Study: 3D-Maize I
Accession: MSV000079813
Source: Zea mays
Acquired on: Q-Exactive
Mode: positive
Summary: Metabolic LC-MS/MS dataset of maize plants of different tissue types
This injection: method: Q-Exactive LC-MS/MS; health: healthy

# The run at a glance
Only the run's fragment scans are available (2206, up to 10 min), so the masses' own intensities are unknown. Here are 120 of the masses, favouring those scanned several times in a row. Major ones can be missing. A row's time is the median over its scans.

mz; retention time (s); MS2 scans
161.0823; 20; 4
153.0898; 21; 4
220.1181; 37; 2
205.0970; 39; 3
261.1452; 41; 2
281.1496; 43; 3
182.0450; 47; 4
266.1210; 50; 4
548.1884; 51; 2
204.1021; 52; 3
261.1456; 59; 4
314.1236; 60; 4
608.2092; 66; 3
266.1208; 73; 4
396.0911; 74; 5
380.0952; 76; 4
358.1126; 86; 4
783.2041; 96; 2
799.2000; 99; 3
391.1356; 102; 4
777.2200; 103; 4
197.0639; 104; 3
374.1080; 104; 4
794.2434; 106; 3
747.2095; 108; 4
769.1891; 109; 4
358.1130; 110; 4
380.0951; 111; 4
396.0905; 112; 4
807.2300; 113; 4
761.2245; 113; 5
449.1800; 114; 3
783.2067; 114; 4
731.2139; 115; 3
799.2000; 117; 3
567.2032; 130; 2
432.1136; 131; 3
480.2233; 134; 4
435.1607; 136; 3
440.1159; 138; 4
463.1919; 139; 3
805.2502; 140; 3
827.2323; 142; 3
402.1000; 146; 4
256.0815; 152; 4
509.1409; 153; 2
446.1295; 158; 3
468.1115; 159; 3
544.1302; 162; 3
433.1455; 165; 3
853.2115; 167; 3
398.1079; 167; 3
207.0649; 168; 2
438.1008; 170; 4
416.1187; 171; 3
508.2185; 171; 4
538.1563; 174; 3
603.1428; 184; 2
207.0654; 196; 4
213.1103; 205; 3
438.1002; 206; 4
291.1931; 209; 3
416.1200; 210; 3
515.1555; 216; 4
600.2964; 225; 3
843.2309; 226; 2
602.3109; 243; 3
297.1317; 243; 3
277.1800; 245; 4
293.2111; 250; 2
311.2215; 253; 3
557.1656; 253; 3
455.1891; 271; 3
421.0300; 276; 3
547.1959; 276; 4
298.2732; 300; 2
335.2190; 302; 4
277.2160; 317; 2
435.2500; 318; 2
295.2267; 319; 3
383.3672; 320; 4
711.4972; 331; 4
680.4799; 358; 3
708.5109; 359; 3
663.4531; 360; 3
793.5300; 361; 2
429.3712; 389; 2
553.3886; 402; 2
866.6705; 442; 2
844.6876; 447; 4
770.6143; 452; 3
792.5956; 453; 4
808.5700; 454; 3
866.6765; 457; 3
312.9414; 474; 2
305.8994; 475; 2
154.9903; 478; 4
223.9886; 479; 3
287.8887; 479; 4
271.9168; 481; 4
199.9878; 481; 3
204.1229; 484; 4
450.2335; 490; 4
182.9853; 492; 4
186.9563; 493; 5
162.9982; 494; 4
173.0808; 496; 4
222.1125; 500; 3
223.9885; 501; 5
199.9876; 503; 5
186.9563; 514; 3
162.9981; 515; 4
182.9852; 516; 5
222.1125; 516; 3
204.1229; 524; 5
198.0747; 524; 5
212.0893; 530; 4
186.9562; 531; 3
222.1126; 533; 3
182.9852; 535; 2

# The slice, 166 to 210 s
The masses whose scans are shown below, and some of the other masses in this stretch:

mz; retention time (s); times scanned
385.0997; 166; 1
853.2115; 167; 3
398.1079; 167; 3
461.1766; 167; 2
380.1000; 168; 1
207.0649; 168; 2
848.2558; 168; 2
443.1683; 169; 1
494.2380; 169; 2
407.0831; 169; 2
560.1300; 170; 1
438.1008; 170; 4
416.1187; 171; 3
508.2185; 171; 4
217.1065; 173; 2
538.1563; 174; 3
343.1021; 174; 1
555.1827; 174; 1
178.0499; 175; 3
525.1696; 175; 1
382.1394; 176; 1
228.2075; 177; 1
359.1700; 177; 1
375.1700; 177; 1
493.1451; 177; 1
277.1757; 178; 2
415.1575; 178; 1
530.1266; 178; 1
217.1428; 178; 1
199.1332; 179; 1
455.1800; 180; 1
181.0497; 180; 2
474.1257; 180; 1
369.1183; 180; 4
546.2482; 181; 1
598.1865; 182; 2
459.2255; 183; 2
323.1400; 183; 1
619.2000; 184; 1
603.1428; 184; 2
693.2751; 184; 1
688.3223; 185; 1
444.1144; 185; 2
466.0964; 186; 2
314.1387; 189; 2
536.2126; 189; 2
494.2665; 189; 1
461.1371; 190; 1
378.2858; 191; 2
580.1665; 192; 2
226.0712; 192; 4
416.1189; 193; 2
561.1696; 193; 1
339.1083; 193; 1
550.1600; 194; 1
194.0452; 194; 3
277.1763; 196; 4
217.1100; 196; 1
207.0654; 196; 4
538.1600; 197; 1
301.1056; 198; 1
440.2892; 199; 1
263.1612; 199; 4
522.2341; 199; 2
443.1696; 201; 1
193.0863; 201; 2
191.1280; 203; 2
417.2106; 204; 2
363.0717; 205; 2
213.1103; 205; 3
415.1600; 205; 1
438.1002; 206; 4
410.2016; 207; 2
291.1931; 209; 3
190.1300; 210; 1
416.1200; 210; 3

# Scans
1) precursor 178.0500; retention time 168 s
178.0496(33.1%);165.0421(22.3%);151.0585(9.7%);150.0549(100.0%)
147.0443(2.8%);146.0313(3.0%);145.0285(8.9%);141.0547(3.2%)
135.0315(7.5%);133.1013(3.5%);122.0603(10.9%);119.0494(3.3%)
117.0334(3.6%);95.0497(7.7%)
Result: Composition C9H8NO3+; not identified further. Confidence 1.00.
Peak assignments:
- 178.0496: C9H8NO3+ (precursor)
- 165.0421: C8H7NO3+•
- 150.0549: C8H8NO2+ loss of CO
- 122.0603: C7H8NO+ loss of C2O2
- 95.0497: C6H7O+ loss of C3HNO2

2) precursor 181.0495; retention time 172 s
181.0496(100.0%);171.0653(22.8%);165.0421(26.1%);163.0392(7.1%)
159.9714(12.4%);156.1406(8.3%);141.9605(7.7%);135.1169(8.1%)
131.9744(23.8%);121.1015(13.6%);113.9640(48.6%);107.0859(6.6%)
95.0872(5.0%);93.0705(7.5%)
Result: Composition C9H9O4+; not identified further. Much of the strong signal is not assigned to this ion.

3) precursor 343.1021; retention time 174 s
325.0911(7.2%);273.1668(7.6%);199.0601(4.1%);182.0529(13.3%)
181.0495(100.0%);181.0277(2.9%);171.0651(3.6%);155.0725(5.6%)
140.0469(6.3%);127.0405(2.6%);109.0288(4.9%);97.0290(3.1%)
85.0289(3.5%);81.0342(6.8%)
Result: [M+H-H2O]+ of C15H20O10; a weak lead is COc1cc(C(=O)OCC2OC(O)C(O)C(O)C2O)cc(OC)c1O or something close to it. Confidence 0.58. Likely class: Tannins.
Peak assignments:
- 199.0601: C9H11O5+
- 181.0495: C9H9O4+
- 109.0288: C6H5O2+
- 81.0342: C5H5O+

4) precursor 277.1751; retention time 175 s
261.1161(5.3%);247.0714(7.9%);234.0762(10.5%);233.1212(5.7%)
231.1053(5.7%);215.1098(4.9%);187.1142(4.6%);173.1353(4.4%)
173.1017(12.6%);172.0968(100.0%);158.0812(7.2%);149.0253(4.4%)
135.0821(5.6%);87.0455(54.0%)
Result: Tentative composition C12H25N2O5+. This scan alone may not settle the call. Confidence 0.88.
Peak assignments:
- 172.0968: C8H14NO3+
- 158.0812: C7H12NO3+

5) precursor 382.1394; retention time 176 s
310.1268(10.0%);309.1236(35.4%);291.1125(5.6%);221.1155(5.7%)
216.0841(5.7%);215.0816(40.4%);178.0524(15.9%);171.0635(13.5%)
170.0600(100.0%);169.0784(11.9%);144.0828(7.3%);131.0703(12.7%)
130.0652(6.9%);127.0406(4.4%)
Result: Likely formula C20H19N3O5 ([M+H]+, ion C20H20N3O5+). Confidence 0.74.
Peak assignments:
- 309.1236: C18H17N2O3+ loss of C2H3NO2
- 291.1125: C18H15N2O2+ loss of C2H5NO3
- 215.0816: C12H11N2O2+
- 170.0600: C11H8NO+
- 131.0703: C6H11O3+
- 130.0652: C9H8N+

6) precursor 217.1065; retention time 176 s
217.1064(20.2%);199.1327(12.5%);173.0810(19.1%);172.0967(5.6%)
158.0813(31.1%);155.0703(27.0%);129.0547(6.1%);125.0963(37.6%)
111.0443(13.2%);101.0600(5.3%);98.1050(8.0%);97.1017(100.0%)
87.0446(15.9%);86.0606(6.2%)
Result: [M+H]+ of C10H16O5; best candidate, uncertain: Lactone G (AA-DEG), O=C1CCCCC(=O)OCCOCCO1. This scan alone may not settle the call. Confidence 0.53.
Peak assignments:
- 217.1064: C10H17O5+ (precursor)
- 173.0810: C8H13O4+ loss of C2H4O
- 155.0703: C8H11O3+ loss of C2H6O2
- 129.0547: C6H9O3+ loss of C4H8O2
- 125.0963: C8H13O+ loss of C2H4O4
- 111.0443: C6H7O2+
- 101.0600: C5H9O2+
- 97.1017: C7H13+
- 87.0446: C4H7O2+
Structure candidates for C10H16O5 [M+H]+, most likely first:
- Lactone G (AA-DEG), O=C1CCCCC(=O)OCCOCCO1: 53%
- not listed: 47%

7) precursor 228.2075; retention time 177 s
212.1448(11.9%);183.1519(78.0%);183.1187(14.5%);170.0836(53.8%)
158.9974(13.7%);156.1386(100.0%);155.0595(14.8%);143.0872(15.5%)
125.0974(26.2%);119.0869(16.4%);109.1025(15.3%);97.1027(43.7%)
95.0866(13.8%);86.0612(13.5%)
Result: Tentative composition C12H26N3O+. This scan alone may not settle the call.

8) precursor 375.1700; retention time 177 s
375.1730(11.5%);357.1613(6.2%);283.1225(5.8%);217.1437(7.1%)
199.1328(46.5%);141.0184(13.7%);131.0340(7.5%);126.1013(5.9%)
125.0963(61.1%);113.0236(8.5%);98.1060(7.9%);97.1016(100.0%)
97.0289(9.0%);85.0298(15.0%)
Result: Tentative formulas, best first: C15H27N4O5S+, score 0.13. By mass alone: 113.0236 C5H5O3+, 97.1016 C7H13+, 97.0289 C5H5O2+.

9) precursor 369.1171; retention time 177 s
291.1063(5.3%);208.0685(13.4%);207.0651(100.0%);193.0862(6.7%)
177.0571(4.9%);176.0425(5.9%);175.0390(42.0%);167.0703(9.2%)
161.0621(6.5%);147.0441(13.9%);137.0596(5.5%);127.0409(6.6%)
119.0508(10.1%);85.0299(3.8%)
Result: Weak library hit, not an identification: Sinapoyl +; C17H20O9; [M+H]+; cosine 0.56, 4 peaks. Precursor loses C6H10O5 to 207.0651.

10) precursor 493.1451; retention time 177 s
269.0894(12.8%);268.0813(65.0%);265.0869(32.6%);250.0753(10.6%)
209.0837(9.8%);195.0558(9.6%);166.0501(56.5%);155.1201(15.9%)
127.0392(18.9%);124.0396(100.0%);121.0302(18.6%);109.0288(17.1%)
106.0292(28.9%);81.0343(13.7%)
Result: By mass alone: 81.0343 C5H5O+.

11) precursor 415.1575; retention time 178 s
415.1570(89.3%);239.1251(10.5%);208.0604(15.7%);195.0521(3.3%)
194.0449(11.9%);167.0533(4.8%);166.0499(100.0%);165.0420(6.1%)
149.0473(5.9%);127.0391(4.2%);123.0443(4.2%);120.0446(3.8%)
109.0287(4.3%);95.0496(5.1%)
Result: Composition C17H28NaO10+; not identified further. Another ion of the same compound would help confirm this. Much of the strong signal is not assigned to this ion.

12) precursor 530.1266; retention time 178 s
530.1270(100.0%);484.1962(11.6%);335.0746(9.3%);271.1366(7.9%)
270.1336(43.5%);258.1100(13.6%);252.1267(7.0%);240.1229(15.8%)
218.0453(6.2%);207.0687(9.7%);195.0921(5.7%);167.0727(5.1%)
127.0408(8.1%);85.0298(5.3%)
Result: Tentative composition C23H25NNaO12+. Another ion of the same compound would help confirm this. Confidence 0.72.
Peak assignments:
- 530.1270: C23H25NNaO12+ (precursor)
- 335.0746: C14H16NaO8+
- 258.1100: C13H17NNaO3+
- 218.0453: C11H8NO4+
- 207.0687: C14H9NO+•
- 167.0727: C12H9N+•

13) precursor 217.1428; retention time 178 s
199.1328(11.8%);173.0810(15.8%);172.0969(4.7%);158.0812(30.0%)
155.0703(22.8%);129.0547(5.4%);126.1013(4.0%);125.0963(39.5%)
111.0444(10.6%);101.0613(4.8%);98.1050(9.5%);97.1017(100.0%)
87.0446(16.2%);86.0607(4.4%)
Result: Likely formula C11H20O4 ([M+H]+, ion C11H21O4+). Confidence 0.85.
Peak assignments:
- 199.1328: C11H19O3+ loss of H2O
- 173.0810: C8H13O4+ loss of C3H8
- 155.0703: C8H11O3+
- 129.0547: C6H9O3+ loss of C5H12O
- 125.0963: C8H13O+ loss of C3H8O3
- 111.0444: C6H7O2+
- 97.1017: C7H13+
- 87.0446: C4H7O2+

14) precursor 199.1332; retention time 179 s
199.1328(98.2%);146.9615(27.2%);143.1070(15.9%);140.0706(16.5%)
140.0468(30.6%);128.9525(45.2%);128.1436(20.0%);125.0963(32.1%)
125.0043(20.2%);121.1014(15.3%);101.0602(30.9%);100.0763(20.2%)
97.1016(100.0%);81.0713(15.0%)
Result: Tentative composition C11H19O3+.

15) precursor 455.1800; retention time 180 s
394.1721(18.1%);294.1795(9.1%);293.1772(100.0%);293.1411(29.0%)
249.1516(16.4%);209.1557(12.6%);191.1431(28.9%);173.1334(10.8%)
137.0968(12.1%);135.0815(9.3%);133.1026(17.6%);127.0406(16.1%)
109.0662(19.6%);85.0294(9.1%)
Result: By mass alone: 173.1334 C13H17+, 137.0968 C9H13O+, 135.0815 C9H11O+, 133.1026 C10H13+, 85.0294 C4H5O2+.

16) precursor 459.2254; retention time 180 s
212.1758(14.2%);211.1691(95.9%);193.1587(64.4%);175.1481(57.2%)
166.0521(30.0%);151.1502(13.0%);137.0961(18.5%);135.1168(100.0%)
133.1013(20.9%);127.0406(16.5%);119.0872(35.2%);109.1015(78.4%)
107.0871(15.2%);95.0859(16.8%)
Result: [M+H]+ of C22H34O10; a weak lead is CC1=CC(=O)CC(C)(C)C1CCC(C)OC1OC(COC(=O)CC(=O)O)C(O)C(O)C1O or something close to it. Confidence 0.68. Likely class: Fatty Acyls.
Peak assignments:
- 211.1691: C13H23O2+
- 193.1587: C13H21O+
- 175.1481: C13H19+
- 137.0961: C9H13O+
- 135.1168: C10H15+
- 133.1013: C10H13+
- 109.1015: C8H13+
- 95.0859: C7H11+

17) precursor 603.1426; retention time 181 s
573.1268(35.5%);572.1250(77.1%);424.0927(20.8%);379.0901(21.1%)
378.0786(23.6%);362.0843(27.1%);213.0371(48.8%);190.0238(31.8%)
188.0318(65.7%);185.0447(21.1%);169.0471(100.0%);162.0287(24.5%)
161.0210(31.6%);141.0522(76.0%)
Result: Unassigned.

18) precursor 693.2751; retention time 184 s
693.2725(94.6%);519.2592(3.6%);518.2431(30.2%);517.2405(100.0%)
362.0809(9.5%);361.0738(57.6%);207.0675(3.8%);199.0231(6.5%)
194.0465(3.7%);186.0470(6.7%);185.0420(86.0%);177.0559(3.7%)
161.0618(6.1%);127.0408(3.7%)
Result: Tentative composition C32H46NaO15+. Confidence 0.72.
Peak assignments:
- 693.2725: C32H46NaO15+ (precursor)
- 517.2405: C26H38NaO9+
- 199.0231: C6H8NaO6+
- 185.0420: C6H10NaO5+

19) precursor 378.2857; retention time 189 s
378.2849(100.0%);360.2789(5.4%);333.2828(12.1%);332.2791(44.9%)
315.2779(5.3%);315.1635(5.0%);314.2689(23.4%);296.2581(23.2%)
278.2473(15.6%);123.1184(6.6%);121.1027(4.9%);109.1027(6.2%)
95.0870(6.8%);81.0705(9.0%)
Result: Tentative formulas, best first: C19H40NO6+, score 0.89. Top candidate: [M+H]+ of C19H39NO6. Assuming C19H40NO6+: assigned ions: 332.2791 C18H38NO4+, 314.2689 C18H36NO3+, 296.2581 C18H34NO2+, 81.0705 C6H9+.

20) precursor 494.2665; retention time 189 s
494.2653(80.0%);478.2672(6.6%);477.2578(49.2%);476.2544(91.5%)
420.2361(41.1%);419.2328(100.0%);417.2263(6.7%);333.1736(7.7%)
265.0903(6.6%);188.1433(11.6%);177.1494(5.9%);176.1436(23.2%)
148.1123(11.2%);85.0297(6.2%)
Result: Likely Paraherquamide, CN1C(=O)C23CC4C1(CN2CCC3(C)O)CC1(C(O)=Nc2c1ccc1c2OC=CC(C)(C)O1)C4(C)C (C28H35N3O5, [M+H]+). Confidence 0.74. Likely class: Azaspirodecane derivatives.
Peak assignments:
- 494.2653: C28H36N3O5+ (precursor)
- 476.2544: C28H34N3O4+ loss of H2O
- 419.2328: C26H31N2O3+ loss of C2H5NO2
- 188.1433: C13H18N+
- 176.1436: C12H18N+
- 148.1123: C10H14N+
- 85.0297: C4H5O2+
Structure candidates for C28H35N3O5 [M+H]+, most likely first:
- Paraherquamide, CN1C(=O)C23CC4C1(CN2CCC3(C)O)CC1(C(O)=Nc2c1ccc1c2OC=CC(C)(C)O1)C4(C)C: 74%
- CN1C(=O)C23CCCCN2C(O)C12CC1(C(=O)Nc4c1ccc1c4OC=CC(C)(C)O1)C(C)(C)C2C3: 6%
- CN1C(=O)C23CCCC(O)N2CC12CC1(C(=O)Nc4c1ccc1c4OC=CC(C)(C)O1)C(C)(C)C2C3: 4%
- not listed: 16%

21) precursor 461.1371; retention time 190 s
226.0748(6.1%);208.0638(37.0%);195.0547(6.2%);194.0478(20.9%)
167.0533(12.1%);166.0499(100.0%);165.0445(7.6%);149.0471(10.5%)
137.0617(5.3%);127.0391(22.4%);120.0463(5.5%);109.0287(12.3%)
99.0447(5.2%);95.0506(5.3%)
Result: Likely metal adduct ion. Confidence 0.53.

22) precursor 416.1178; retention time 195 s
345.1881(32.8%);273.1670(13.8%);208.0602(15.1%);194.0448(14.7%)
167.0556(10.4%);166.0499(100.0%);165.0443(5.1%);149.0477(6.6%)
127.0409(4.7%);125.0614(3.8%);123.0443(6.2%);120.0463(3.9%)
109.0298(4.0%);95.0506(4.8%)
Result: Likely formula C17H21NO11 ([M+H]+, ion C17H22NO11+). This scan alone may not settle the call. Confidence 0.83.
Peak assignments:
- 208.0602: C10H10NO4+
- 194.0448: C9H8NO4+
- 166.0499: C8H8NO3+
- 123.0443: C7H7O2+

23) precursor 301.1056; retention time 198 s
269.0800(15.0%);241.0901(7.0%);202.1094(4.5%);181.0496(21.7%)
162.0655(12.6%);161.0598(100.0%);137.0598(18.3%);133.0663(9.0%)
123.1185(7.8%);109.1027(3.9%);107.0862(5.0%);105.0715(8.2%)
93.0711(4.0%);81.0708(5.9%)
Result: Precursor loses CH4O to 269.0800. By mass alone: 107.0862 C8H11+, 81.0708 C6H9+.

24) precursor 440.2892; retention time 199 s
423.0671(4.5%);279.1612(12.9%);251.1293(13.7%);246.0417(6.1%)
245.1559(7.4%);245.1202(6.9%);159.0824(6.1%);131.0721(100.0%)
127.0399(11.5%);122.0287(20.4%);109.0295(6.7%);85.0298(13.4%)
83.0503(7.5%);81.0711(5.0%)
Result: By mass alone: 127.0399 C6H7O3+, 109.0295 C6H5O2+, 83.0503 C5H7O+.

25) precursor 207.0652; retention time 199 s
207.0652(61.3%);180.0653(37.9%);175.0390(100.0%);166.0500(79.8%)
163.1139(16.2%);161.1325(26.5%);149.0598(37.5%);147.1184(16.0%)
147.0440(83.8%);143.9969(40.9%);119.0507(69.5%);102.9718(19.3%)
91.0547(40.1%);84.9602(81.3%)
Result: Composition C11H11O4+; not identified further. This scan alone may not settle the call. Much of the strong signal is not assigned to this ion.

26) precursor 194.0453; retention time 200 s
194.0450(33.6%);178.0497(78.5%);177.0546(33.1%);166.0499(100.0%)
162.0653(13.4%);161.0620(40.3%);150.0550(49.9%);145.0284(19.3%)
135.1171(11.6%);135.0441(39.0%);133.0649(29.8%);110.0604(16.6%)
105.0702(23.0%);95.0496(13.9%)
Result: Composition C9H8NO4+; not identified further.

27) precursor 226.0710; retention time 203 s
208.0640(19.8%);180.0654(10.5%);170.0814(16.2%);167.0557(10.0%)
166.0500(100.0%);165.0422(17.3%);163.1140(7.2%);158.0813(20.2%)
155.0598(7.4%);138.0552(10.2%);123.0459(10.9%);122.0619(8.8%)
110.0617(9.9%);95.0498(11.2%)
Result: [M+H]+ of C10H11NO5; a weak lead is HDMBOA, COc1ccc2c(c1)OC(O)C(=O)N2OC or something close to it. Confidence 0.53.
Peak assignments:
- 180.0654: C9H10NO3+ loss of CH2O2
- 170.0814: C8H12NO3+ loss of C2O2
- 166.0500: C8H8NO3+ loss of C2H4O2
- 165.0422: C8H7NO3+•
- 138.0552: C7H8NO2+ loss of C3H4O3
- 95.0498: C6H7O+
Structure candidates for C10H11NO5 [M+H]+, most likely first:
- HDMBOA, COc1ccc2c(c1)OC(O)C(=O)N2OC: 27%
- not listed: 73%

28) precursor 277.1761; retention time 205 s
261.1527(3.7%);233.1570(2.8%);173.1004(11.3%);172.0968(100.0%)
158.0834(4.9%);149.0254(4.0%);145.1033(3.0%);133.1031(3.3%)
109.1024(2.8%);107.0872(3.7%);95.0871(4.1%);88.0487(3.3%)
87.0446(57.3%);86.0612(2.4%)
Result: Tentative composition C12H25N2O5+. Confidence 0.90.
Peak assignments:
- 172.0968: C8H14NO3+
- 87.0446: C4H7O2+

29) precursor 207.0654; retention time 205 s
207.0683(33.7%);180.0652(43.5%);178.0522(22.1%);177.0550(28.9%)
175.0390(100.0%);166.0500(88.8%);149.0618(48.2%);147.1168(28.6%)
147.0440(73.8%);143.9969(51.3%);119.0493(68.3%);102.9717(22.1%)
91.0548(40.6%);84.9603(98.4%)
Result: Composition C11H11O4+; not identified further. This scan alone may not settle the call. Much of the strong signal is not assigned to this ion.

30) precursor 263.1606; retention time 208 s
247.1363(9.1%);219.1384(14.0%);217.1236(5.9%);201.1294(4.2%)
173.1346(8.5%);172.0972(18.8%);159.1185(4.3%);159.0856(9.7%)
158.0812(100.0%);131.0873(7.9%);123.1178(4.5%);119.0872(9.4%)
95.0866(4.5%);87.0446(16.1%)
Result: Tentative composition C11H23N2O5+. This scan alone may not settle the call. Confidence 0.76.
Peak assignments:
- 172.0972: C8H14NO3+ loss of C3H9NO2
- 158.0812: C7H12NO3+
- 123.1178: C9H15+
- 95.0866: C7H11+
- 87.0446: C4H7O2+

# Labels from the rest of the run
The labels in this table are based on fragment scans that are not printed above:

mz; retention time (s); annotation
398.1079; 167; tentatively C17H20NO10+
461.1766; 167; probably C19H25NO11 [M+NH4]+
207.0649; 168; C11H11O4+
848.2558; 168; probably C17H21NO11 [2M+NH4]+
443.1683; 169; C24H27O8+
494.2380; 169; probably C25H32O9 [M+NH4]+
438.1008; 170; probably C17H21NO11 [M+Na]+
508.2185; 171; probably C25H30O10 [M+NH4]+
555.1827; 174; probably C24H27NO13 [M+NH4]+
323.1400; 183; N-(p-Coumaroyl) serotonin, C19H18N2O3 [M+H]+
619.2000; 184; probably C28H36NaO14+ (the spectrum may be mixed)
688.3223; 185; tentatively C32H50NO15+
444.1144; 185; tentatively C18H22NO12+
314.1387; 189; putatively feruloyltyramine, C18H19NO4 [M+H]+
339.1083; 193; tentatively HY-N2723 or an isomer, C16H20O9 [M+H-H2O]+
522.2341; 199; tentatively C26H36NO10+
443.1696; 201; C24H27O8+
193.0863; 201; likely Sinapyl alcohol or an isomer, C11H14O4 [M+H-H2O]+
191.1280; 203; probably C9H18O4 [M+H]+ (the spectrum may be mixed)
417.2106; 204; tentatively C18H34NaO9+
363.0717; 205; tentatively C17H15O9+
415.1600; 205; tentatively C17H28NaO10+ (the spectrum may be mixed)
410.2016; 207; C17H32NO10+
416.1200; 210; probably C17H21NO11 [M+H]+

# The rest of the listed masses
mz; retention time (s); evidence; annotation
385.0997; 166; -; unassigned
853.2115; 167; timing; probably [2M+Na]+ of the molecule that gives 438.1008 (C17H21NO11)
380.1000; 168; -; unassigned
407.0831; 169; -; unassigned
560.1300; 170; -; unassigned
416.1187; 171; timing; probably [M+H]+ of the molecule that gives 438.1008 (C17H21NO11)
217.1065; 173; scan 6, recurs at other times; tentatively Lactone G (AA-DEG), C10H16O5 [M+H]+, usually a lab contaminant (perhaps background, or a peak's tail)
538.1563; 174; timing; probably [M+H]+ of the molecule that gives 555.1827 (C24H27NO13)
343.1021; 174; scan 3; tentatively COc1cc(C(=O)OCC2OC(O)C(O)C(O)C2O)cc(OC)c1O or an isomer, C15H20O10 [M+H-H2O]+
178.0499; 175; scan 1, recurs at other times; C9H8NO3+ (perhaps background, or a peak's tail)
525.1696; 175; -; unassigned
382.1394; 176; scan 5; probably C20H19N3O5 [M+H]+
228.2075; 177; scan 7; tentatively C12H26N3O+
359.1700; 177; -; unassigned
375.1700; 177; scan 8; unassigned
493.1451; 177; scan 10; unassigned
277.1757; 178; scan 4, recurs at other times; tentatively C12H25N2O5+ (perhaps background, or a peak's tail)
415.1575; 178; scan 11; probably C17H28NaO10+ (the spectrum may be mixed)
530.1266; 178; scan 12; tentatively C23H25NNaO12+
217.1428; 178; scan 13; probably C11H20O4 [M+H]+
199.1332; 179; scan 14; tentatively C11H19O3+
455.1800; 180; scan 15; unassigned
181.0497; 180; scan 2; probably C9H9O4+ (the spectrum may be mixed)
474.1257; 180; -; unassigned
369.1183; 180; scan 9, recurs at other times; unassigned (perhaps background, or a peak's tail)
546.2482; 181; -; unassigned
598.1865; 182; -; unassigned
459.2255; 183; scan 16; tentatively CC1=CC(=O)CC(C)(C)C1CCC(C)OC1OC(COC(=O)CC(=O)O)C(O)C(O)C1O or an isomer, C22H34O10 [M+H]+
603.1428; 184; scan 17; unassigned
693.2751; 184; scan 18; tentatively C32H46NaO15+
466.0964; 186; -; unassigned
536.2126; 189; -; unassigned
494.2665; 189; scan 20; likely Paraherquamide, C28H35N3O5 [M+H]+
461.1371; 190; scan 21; probably a metal adduct ion
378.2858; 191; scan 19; unassigned
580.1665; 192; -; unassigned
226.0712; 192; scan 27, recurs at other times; tentatively HDMBOA or an isomer, C10H11NO5 [M+H]+ (perhaps background, or a peak's tail)
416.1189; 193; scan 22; probably C17H21NO11 [M+H]+
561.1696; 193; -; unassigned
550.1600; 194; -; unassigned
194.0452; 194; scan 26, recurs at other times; probably C9H8NO4+ (perhaps background, or a peak's tail)
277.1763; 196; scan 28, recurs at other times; tentatively C12H25N2O5+ (perhaps background, or a peak's tail)
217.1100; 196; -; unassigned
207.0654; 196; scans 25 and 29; probably C11H11O4+ (the spectrum may be mixed)
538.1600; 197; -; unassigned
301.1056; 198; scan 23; unassigned
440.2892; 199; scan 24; unassigned
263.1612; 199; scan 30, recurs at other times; tentatively C11H23N2O5+ (perhaps background, or a peak's tail)
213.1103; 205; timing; probably [M+Na]+ of the molecule that gives 191.1280 (C9H18O4)
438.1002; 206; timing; probably [M+Na]+ of the molecule that gives 416.1200 (C17H21NO11)
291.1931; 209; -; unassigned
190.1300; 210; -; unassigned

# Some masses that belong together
- At 170 s, 3 masses probably come from one molecule, C17H21NO11: 438.1008 [M+Na]+, 416.1187 [M+H]+ and 853.2115 [2M+Na]+.
- At 174 s, 2 masses probably come from one molecule, C24H27NO13: 555.1827 [M+NH4]+ and 538.1563 [M+H]+.
- At 203 s, 2 masses probably come from one molecule, C9H18O4: 191.1280 [M+H]+ and 213.1103 [M+Na]+.
- At 210 s, 2 masses probably come from one molecule, C17H21NO11: 416.1200 [M+H]+ and 438.1002 [M+Na]+.